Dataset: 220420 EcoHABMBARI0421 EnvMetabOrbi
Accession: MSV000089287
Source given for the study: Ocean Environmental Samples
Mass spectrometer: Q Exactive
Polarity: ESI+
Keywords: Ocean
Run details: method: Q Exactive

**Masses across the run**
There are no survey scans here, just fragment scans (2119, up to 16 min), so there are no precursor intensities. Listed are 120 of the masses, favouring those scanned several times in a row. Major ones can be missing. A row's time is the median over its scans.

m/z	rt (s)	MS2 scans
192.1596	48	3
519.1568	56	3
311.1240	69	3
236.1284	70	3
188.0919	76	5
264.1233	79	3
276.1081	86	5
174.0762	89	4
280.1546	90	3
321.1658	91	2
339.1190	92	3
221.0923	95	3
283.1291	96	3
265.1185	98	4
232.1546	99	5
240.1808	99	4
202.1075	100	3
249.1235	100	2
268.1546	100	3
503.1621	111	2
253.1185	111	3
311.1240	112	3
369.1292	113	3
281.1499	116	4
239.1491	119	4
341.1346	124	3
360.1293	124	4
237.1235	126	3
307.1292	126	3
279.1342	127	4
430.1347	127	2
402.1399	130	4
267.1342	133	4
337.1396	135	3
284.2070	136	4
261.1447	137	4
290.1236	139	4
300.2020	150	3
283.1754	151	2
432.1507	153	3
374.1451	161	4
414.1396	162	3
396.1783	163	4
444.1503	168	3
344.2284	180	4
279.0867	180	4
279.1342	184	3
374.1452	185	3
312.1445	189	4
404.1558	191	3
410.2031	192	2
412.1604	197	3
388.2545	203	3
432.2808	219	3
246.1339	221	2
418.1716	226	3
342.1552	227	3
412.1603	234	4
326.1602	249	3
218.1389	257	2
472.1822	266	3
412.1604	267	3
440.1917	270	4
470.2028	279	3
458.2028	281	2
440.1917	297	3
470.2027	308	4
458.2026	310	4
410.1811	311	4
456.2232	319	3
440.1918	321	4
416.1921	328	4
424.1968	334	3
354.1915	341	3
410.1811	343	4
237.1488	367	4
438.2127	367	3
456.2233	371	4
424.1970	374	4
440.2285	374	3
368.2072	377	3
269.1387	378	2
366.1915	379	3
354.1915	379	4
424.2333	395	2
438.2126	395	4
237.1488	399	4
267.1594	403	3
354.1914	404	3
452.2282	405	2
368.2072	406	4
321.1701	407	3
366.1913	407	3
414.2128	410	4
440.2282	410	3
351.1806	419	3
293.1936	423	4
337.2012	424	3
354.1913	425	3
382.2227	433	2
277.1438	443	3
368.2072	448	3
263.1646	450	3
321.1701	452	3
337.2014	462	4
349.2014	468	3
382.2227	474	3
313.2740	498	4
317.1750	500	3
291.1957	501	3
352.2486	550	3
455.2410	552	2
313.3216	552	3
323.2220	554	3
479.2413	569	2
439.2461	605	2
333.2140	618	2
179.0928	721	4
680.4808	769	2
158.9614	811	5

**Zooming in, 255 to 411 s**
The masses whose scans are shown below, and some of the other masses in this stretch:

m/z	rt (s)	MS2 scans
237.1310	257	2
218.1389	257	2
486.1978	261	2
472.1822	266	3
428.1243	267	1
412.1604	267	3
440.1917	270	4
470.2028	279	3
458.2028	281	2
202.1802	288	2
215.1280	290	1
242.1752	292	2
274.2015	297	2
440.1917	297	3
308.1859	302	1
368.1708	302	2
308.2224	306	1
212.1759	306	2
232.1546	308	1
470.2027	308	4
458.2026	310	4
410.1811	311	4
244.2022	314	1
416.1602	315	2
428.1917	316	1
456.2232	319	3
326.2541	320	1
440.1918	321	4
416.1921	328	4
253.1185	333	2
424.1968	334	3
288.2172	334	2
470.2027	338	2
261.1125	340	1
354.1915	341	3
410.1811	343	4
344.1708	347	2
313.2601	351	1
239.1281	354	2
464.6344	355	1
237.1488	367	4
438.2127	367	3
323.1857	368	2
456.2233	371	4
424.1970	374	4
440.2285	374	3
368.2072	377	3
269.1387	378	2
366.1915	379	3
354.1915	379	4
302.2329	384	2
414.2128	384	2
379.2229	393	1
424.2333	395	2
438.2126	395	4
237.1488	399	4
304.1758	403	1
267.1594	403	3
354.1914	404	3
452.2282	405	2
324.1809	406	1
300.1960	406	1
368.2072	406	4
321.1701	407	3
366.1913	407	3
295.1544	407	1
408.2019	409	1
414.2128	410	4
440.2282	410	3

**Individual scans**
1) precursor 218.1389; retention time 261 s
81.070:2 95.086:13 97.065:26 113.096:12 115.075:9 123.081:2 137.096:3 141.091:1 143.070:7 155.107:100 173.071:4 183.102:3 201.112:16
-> Composition C10H20NO4+; not identified further. (p = 1.00).
Peak assignments: 201.112 = C10H17O4+ (NH3 lost); 155.107 = C9H15O2+ (CH5NO2 lost); 143.070 = C7H11O3+ (C3H9NO lost); 115.075 = C6H11O2+; 113.096 = C7H13O+; 97.065 = C6H9O+; 95.086 = C7H11+

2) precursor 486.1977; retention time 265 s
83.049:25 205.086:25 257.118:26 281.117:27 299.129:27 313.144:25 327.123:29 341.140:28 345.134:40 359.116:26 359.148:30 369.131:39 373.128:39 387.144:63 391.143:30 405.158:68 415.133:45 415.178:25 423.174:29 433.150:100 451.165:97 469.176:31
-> Composition C22H32NO11+; not identified further. (p = 1.00).
Peak assignments: 433.150 = C22H25O9+ (2 H2O + NH3 lost); 423.174 = C17H29NO11+•; 387.144 = C21H23O7+; 373.128 = C20H21O7+; 359.148 = C20H23O6+; 345.134 = C19H21O6+; 341.140 = C20H21O5+; 327.123 = C19H19O5+; 313.144 = C19H21O4+; 257.118 = C16H17O3+; 205.086 = C12H13O3+; 83.049 = C5H7O+

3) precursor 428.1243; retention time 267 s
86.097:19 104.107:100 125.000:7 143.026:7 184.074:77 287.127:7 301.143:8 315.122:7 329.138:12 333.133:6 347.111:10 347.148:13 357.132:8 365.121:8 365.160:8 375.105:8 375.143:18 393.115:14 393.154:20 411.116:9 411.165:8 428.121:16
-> Low-mass fragments fit 104.107 C5H14NO+, 86.097 C5H12N+. Possible markers: 104.107 (choline).

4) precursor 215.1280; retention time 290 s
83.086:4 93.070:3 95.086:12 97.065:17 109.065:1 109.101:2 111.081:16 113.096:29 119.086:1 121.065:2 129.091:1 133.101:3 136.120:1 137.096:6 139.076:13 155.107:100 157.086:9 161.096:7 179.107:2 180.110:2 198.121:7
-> Tentatively 8,10-dioxoundecanoic acid, CC(=O)CC(=O)CCCCCCC(=O)O (C11H18O4, [M+H]+). (p = 0.60). Likely class: Keto acids and derivatives.
Ranked candidates for C11H18O4 [M+H]+: 8,10-dioxoundecanoic acid, CC(=O)CC(=O)CCCCCCC(=O)O: 60%; 6,8-dioxononyl acetate, CC(=O)CC(=O)CCCCCOC(C)=O: 3%; not listed: 37%
Peak assignments: 161.096 = C11H13O+ (3 H2O lost); 157.086 = C8H13O3+ (C3H6O lost); 155.107 = C9H15O2+ (C2H4O2 lost); 139.076 = C8H11O2+ (C3H8O2 lost); 137.096 = C9H13O+ (C2H6O3 lost); 113.096 = C7H13O+; 111.081 = C7H11O+; 97.065 = C6H9O+; 95.086 = C7H11+; 83.086 = C6H11+

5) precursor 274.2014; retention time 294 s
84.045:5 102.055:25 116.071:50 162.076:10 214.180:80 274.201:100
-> Composition C14H28NO4+; not identified further. (p = 1.00). Likely class: Carboxylic acids and derivatives.
Peak assignments: 274.201 = precursor; 214.180 = C12H24NO2+ (C2H4O2 lost); 162.076 = C6H12NO4+; 116.071 = C5H10NO2+; 102.055 = C4H8NO2+; 84.045 = C4H6NO+

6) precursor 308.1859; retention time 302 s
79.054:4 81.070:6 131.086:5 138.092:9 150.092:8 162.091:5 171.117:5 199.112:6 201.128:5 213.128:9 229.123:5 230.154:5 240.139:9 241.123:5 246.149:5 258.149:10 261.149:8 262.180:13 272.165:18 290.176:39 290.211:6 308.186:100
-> Likely formula C17H25NO4 ([M+H]+, ion C17H26NO4+). (p = 0.71).
Peak assignments: 308.186 = precursor; 290.176 = C17H24NO3+ (H2O lost); 272.165 = C17H22NO2+ (2 H2O lost); 262.180 = C16H24NO2+ (CH2O2 lost); 261.149 = C16H21O3+ (CH5NO lost); 258.149 = C16H20NO2+; 246.149 = C15H20NO2+ (C2H6O2 lost); 241.123 = C16H17O2+; 240.139 = C16H18NO+; 230.154 = C15H20NO+ (C2H6O3 lost); 229.123 = C15H17O2+; 213.128 = C15H17O+; 201.128 = C14H17O+; 199.112 = C14H15O+; 171.117 = C13H15+; 162.091 = C10H12NO+; 150.092 = C9H12NO+; 138.092 = C8H12NO+; 131.086 = C10H11+; 81.070 = C6H9+; 79.054 = C6H7+

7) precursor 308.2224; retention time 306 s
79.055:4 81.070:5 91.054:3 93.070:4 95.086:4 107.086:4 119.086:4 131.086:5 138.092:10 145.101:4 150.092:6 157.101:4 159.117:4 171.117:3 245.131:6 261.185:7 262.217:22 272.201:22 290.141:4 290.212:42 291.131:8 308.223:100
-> Composition C18H30NO3+; not identified further. (p = 0.98).
Peak assignments: 308.223 = precursor; 290.212 = C18H28NO2+ (H2O lost); 272.201 = C18H26NO+ (2 H2O lost); 262.217 = C17H28NO+ (CH2O2 lost); 261.185 = C17H25O2+ (CH5NO lost); 159.117 = C12H15+; 157.101 = C12H13+; 150.092 = C9H12NO+; 145.101 = C11H13+; 138.092 = C8H12NO+; 131.086 = C10H11+; 119.086 = C9H11+; 107.086 = C8H11+; 95.086 = C7H11+; 93.070 = C7H9+; 91.054 = C7H7+; 81.070 = C6H9+; 79.055 = C6H7+

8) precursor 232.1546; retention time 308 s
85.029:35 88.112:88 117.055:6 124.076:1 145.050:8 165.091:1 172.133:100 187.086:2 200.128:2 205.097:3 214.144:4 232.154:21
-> Composition C11H22NO4+; not identified further. (p = 1.00).
Peak assignments: 232.154 = precursor; 214.144 = C11H20NO3+ (H2O lost); 172.133 = C9H18NO2+ (C2H4O2 lost); 145.050 = C6H9O4+ (C5H13N lost); 117.055 = C5H9O3+; 88.112 = C5H14N+; 85.029 = C4H5O2+

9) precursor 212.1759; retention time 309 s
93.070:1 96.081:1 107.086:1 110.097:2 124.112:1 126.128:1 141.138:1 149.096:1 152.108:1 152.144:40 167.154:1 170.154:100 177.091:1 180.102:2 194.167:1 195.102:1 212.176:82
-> Likely formula C11H21N3O ([M+H]+, ion C11H22N3O+). (p = 0.82).
Peak assignments: 212.176 = precursor; 170.154 = C10H20NO+ (CH2N2 lost); 152.144 = C10H18N+ (CH4N2O lost)

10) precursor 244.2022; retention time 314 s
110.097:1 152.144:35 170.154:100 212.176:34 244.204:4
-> Composition C12H26N3O2+; not identified further. (p = 0.98).
Peak assignments: 244.204 = precursor; 212.176 = C11H22N3O+ (CH4O lost); 170.154 = C10H20NO+ (C2H6N2O lost); 152.144 = C10H18N+ (C2H8N2O2 lost)

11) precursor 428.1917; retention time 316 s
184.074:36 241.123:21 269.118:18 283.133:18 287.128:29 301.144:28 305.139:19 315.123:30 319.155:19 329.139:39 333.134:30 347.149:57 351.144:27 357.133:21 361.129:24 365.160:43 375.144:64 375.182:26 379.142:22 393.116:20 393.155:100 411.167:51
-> Tentative formulas, best first: C20H30NO9+, score 0.84. If right, neutral C20H26O9, [M+NH4]+. If C20H30NO9+: fragments: 393.155 C20H25O8+, 375.144 C20H23O7+, 365.160 C19H25O7+, 361.129 C19H21O7+, 357.133 C20H21O6+, 351.144 C18H23O7+, 347.149 C19H23O6+, 333.134 C18H21O6+, 329.139 C19H21O5+, 319.155 C18H23O5+, 315.123 C18H19O5+, 305.139 C17H21O5+, 301.144 C18H21O4+, 287.128 C17H19O4+, 283.133 C18H19O3+, 269.118 C17H17O3+. Neutral losses: H2O + NH3 to 393.155.

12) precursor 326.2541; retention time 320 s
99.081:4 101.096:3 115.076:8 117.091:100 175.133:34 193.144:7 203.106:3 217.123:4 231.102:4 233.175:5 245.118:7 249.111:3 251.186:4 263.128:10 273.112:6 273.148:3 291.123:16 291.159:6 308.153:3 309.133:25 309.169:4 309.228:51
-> Likely formula C15H32O6 ([M+NH4]+, ion C15H36NO6+). (p = 1.00). Likely class: Organooxygen compounds.
Peak assignments: 309.228 = C15H33O6+ (NH3 lost); 251.186 = C12H27O5+ (C3H9NO lost); 233.175 = C12H25O4+; 193.144 = C9H21O4+; 175.133 = C9H19O3+; 117.091 = C6H13O2+; 115.076 = C6H11O2+

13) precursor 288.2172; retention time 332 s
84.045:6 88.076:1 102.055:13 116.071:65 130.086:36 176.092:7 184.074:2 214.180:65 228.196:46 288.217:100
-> Composition C15H30NO4+; not identified further. (p = 1.00).
Peak assignments: 288.217 = precursor; 228.196 = C13H26NO2+ (C2H4O2 lost); 214.180 = C12H24NO2+ (C3H6O2 lost); 176.092 = C7H14NO4+; 130.086 = C6H12NO2+; 116.071 = C5H10NO2+; 102.055 = C4H8NO2+; 84.045 = C4H6NO+

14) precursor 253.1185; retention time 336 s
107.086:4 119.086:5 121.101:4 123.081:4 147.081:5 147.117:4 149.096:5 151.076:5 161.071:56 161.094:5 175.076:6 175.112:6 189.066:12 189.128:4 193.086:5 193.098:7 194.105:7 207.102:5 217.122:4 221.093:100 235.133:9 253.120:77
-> Likely formula C12H16N2O4 ([M+H]+, ion C12H17N2O4+). (p = 0.80).
Peak assignments: 253.120 = precursor; 221.093 = C11H13N2O3+ (CH4O lost); 193.098 = C10H13N2O2+ (C2H4O2 lost); 193.086 = C11H13O3+ (CH4N2O lost); 189.066 = C10H9N2O2+; 175.076 = C11H11O2+ (CH6N2O2 lost); 161.071 = C9H9N2O+ (C3H8O3 lost); 151.076 = C9H11O2+; 149.096 = C10H13O+; 147.117 = C11H15+; 147.081 = C10H11O+; 123.081 = C8H11O+; 121.101 = C9H13+; 119.086 = C9H11+; 107.086 = C8H11+

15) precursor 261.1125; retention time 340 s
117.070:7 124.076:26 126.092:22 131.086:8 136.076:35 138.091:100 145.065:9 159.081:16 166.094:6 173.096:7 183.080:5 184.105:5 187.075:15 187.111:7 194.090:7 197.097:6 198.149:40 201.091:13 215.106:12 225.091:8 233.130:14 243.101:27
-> Composition C15H17O4+; not identified further. Some main peaks are unassigned, so the spectrum may be mixed.

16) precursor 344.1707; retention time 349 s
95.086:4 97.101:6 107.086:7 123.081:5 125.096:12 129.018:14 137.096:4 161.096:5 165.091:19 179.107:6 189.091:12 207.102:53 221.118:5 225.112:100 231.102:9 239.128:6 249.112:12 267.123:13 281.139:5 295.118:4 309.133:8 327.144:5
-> Likely formula C16H22O7 ([M+NH4]+, ion C16H26NO7+). (p = 1.00).
Peak assignments: 327.144 = C16H23O7+ (NH3 lost); 309.133 = C16H21O6+ (H2O + NH3 lost); 281.139 = C15H21O5+ (CH5NO2 lost); 267.123 = C14H19O5+ (C2H7NO2 lost); 249.112 = C14H17O4+; 239.128 = C13H19O4+; 231.102 = C14H15O3+; 225.112 = C12H17O4+; 221.118 = C13H17O3+; 207.102 = C12H15O3+; 189.091 = C12H13O2+; 179.107 = C11H15O2+; 165.091 = C10H13O2+; 161.096 = C11H13O+; 137.096 = C9H13O+; 129.018 = C5H5O4+; 125.096 = C8H13O+; 123.081 = C8H11O+; 107.086 = C8H11+; 97.101 = C7H13+; 95.086 = C7H11+

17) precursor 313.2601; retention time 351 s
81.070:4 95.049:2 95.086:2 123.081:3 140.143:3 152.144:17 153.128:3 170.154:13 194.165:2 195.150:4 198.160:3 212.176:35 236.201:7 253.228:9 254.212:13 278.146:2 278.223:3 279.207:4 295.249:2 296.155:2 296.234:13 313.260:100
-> Likely formula C16H32N4O2 ([M+H]+, ion C16H33N4O2+). (p = 0.95).
Peak assignments: 313.260 = precursor; 296.234 = C16H30N3O2+ (NH3 lost); 295.249 = C16H31N4O+ (H2O lost); 278.223 = C16H28N3O+ (H2O + NH3 lost); 254.212 = C15H28NO2+ (CH5N3 lost); 253.228 = C15H29N2O+ (CH4N2O lost); 236.201 = C15H26NO+ (CH7N3O lost); 212.176 = C11H22N3O+; 198.160 = C10H20N3O+; 195.150 = C11H19N2O+; 194.165 = C11H20N3+; 170.154 = C10H20NO+; 153.128 = C10H17O+; 152.144 = C10H18N+; 140.143 = C9H18N+; 123.081 = C8H11O+; 95.086 = C7H11+; 95.049 = C6H7O+; 81.070 = C6H9+

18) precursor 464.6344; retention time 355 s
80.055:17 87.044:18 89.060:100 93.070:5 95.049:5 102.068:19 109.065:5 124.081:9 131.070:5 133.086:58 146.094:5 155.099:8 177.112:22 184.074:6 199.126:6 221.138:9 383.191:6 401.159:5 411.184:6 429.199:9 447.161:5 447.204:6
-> Low-mass fragments fit 133.086 C6H13O3+, 109.065 C7H9O+, 95.049 C6H7O+, 89.060 C4H9O2+, 87.044 C4H7O2+. Possible markers: 133.086 (polyethylene glycol unit), 89.060 (polyethylene glycol unit).

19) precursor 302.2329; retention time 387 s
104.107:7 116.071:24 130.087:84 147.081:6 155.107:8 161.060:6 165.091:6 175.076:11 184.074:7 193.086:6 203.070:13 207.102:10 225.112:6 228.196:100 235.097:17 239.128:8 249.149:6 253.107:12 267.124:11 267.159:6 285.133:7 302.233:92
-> Likely formula C16H31NO4 ([M+H]+, ion C16H32NO4+). (p = 0.76).
Peak assignments: 302.233 = precursor; 228.196 = C13H26NO2+ (C3H6O2 lost); 165.091 = C10H13O2+; 155.107 = C9H15O2+; 147.081 = C10H11O+; 130.087 = C6H12NO2+; 116.071 = C5H10NO2+; 104.107 = C5H14NO+

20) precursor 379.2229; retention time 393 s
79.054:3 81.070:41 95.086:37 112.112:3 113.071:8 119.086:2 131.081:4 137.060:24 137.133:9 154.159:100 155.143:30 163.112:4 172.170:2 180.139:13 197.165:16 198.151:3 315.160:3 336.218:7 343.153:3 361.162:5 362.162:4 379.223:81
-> Ion formula probably C20H31N2O5+. (p = 0.57).
Peak assignments: 379.223 = precursor; 336.218 = C19H30NO4+ (HNCO lost); 197.165 = C11H21N2O+; 180.139 = C11H18NO+; 155.143 = C10H19O+; 154.159 = C10H20N+; 137.133 = C10H17+; 137.060 = C8H9O2+; 131.081 = C5H11N2O2+; 113.071 = C5H9N2O+; 95.086 = C7H11+; 81.070 = C6H9+

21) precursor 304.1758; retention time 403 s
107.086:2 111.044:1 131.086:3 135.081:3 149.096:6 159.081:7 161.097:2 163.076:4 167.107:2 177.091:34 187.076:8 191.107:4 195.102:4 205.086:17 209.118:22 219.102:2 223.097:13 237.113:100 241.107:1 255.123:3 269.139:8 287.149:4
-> Likely formula C14H22O6 ([M+NH4]+, ion C14H26NO6+). (p = 0.97).
Peak assignments: 287.149 = C14H23O6+ (NH3 lost); 269.139 = C14H21O5+ (H2O + NH3 lost); 237.113 = C13H17O4+; 223.097 = C12H15O4+; 209.118 = C12H17O3+; 205.086 = C12H13O3+; 187.076 = C12H11O2+; 177.091 = C11H13O2+; 163.076 = C10H11O2+; 159.081 = C11H11O+; 149.096 = C10H13O+

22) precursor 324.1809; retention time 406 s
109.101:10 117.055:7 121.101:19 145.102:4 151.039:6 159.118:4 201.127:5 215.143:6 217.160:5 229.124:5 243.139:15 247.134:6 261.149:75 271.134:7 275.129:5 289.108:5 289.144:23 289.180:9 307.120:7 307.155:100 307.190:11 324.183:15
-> Likely formula C17H22O5 ([M+NH4]+, ion C17H26NO5+). (p = 0.96).
Peak assignments: 324.183 = precursor; 307.155 = C17H23O5+ (NH3 lost); 289.144 = C17H21O4+ (H2O + NH3 lost); 275.129 = C16H19O4+; 271.134 = C17H19O3+ (2 H2O + NH3 lost); 261.149 = C16H21O3+ (CH5NO2 lost); 247.134 = C15H19O3+ (C2H7NO2 lost); 243.139 = C16H19O2+; 217.160 = C15H21O+; 215.143 = C15H19O+; 201.127 = C14H17O+; 159.118 = C12H15+; 151.039 = C8H7O3+; 145.102 = C11H13+; 121.101 = C9H13+; 117.055 = C5H9O3+; 109.101 = C8H13+

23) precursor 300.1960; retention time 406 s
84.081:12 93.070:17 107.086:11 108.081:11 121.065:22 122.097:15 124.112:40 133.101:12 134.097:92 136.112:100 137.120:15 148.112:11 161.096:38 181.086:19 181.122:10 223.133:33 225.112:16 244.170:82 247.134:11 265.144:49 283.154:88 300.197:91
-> Composition C19H26NO2+; not identified further. This scan alone may not settle the call. (p = 0.92).
Peak assignments: 300.197 = precursor; 244.170 = C16H22NO+ (C3H4O lost); 181.122 = C11H17O2+; 161.096 = C11H13O+; 148.112 = C10H14N+; 136.112 = C9H14N+; 134.097 = C9H12N+; 133.101 = C10H13+; 124.112 = C8H14N+; 122.097 = C8H12N+; 121.065 = C8H9O+; 108.081 = C7H10N+; 107.086 = C8H11+; 93.070 = C7H9+; 84.081 = C5H10N+

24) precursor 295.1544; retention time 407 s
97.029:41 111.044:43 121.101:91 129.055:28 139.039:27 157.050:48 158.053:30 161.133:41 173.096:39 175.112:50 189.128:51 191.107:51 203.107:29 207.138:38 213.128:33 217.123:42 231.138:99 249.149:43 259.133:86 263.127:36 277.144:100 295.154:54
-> Likely formula C16H22O5 ([M+H]+, ion C16H23O5+). (p = 0.94).
Peak assignments: 295.154 = precursor; 277.144 = C16H21O4+ (H2O lost); 259.133 = C16H19O3+ (2 H2O lost); 249.149 = C15H21O3+ (CH2O2 lost); 231.138 = C15H19O2+ (CH2O2 + H2O lost); 217.123 = C14H17O2+ (C2H6O3 lost); 213.128 = C15H17O+; 207.138 = C13H19O2+ (C3H4O3 lost); 203.107 = C13H15O2+ (C3H8O3 lost); 191.107 = C12H15O2+; 189.128 = C13H17O+; 175.112 = C12H15O+; 173.096 = C12H13O+; 161.133 = C12H17+; 157.050 = C7H9O4+; 139.039 = C7H7O3+; 129.055 = C6H9O3+; 121.101 = C9H13+; 111.044 = C6H7O2+; 97.029 = C5H5O2+

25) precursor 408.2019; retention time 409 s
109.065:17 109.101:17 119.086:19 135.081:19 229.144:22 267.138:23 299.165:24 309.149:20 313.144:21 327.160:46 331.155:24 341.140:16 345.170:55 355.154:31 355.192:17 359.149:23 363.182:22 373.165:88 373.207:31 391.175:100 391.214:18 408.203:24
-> Likely formula C21H26O7 ([M+NH4]+, ion C21H30NO7+). (p = 0.95).
Peak assignments: 408.203 = precursor; 391.175 = C21H27O7+ (NH3 lost); 373.165 = C21H25O6+ (H2O + NH3 lost); 359.149 = C20H23O6+; 355.154 = C21H23O5+ (2 H2O + NH3 lost); 345.170 = C20H25O5+ (CH5NO2 lost); 341.140 = C20H21O5+; 331.155 = C19H23O5+ (C2H7NO2 lost); 327.160 = C20H23O4+; 313.144 = C19H21O4+; 309.149 = C20H21O3+; 299.165 = C19H23O3+; 267.138 = C18H19O2+; 229.144 = C12H21O4+; 135.081 = C9H11O+; 119.086 = C9H11+; 109.101 = C8H13+; 109.065 = C7H9O+

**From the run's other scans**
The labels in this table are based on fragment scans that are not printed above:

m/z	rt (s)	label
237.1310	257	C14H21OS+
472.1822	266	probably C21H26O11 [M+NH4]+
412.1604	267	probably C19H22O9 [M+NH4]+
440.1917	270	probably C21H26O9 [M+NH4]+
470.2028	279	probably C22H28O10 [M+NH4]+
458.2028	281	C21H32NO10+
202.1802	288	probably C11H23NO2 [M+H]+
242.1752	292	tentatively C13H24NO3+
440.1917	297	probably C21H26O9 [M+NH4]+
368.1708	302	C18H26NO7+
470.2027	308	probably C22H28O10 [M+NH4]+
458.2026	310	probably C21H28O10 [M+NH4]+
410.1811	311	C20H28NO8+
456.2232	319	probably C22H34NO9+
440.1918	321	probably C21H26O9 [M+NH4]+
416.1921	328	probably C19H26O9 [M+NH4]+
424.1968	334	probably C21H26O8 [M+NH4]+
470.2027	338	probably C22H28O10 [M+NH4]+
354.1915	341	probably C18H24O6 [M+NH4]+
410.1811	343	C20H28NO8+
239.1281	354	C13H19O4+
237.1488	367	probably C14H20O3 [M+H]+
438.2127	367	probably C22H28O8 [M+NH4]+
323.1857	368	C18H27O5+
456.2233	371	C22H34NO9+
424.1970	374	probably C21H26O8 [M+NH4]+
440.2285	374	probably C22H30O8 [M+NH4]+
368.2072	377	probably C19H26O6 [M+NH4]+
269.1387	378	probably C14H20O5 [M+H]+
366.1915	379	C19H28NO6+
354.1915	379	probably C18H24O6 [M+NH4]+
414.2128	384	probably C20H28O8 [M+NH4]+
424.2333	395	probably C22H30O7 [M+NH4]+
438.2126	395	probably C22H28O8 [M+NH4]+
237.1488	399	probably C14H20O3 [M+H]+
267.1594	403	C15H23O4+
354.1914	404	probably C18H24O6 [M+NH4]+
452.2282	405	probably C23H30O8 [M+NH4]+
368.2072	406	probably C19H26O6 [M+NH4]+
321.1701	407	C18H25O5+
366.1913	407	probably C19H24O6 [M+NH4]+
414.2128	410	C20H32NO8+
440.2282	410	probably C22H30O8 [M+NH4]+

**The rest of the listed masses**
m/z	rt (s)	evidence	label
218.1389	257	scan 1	C10H20NO4+
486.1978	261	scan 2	C22H32NO11+
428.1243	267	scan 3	unassigned
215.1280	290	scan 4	tentatively 8,10-dioxoundecanoic acid, C11H18O4 [M+H]+
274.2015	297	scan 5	C14H28NO4+
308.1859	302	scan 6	probably C17H25NO4 [M+H]+
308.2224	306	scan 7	C18H30NO3+
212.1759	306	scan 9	probably C11H21N3O [M+H]+
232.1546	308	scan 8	C11H22NO4+
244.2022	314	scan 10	C12H26N3O2+
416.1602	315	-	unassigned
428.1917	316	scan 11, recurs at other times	unassigned (perhaps background, or a peak's tail)
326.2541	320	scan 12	probably C15H32O6 [M+NH4]+
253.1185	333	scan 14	probably C12H16N2O4 [M+H]+
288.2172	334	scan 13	C15H30NO4+
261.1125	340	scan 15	probably C15H17O4+ (the spectrum may be mixed)
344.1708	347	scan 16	probably C16H22O7 [M+NH4]+
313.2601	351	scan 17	probably C16H32N4O2 [M+H]+
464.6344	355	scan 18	unassigned
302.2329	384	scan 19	probably C16H31NO4 [M+H]+
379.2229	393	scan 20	tentatively C20H31N2O5+
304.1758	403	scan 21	probably C14H22O6 [M+NH4]+
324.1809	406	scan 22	probably C17H22O5 [M+NH4]+
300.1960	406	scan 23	probably C19H26NO2+
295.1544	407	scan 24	probably C16H22O5 [M+H]+
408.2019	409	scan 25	probably C21H26O7 [M+NH4]+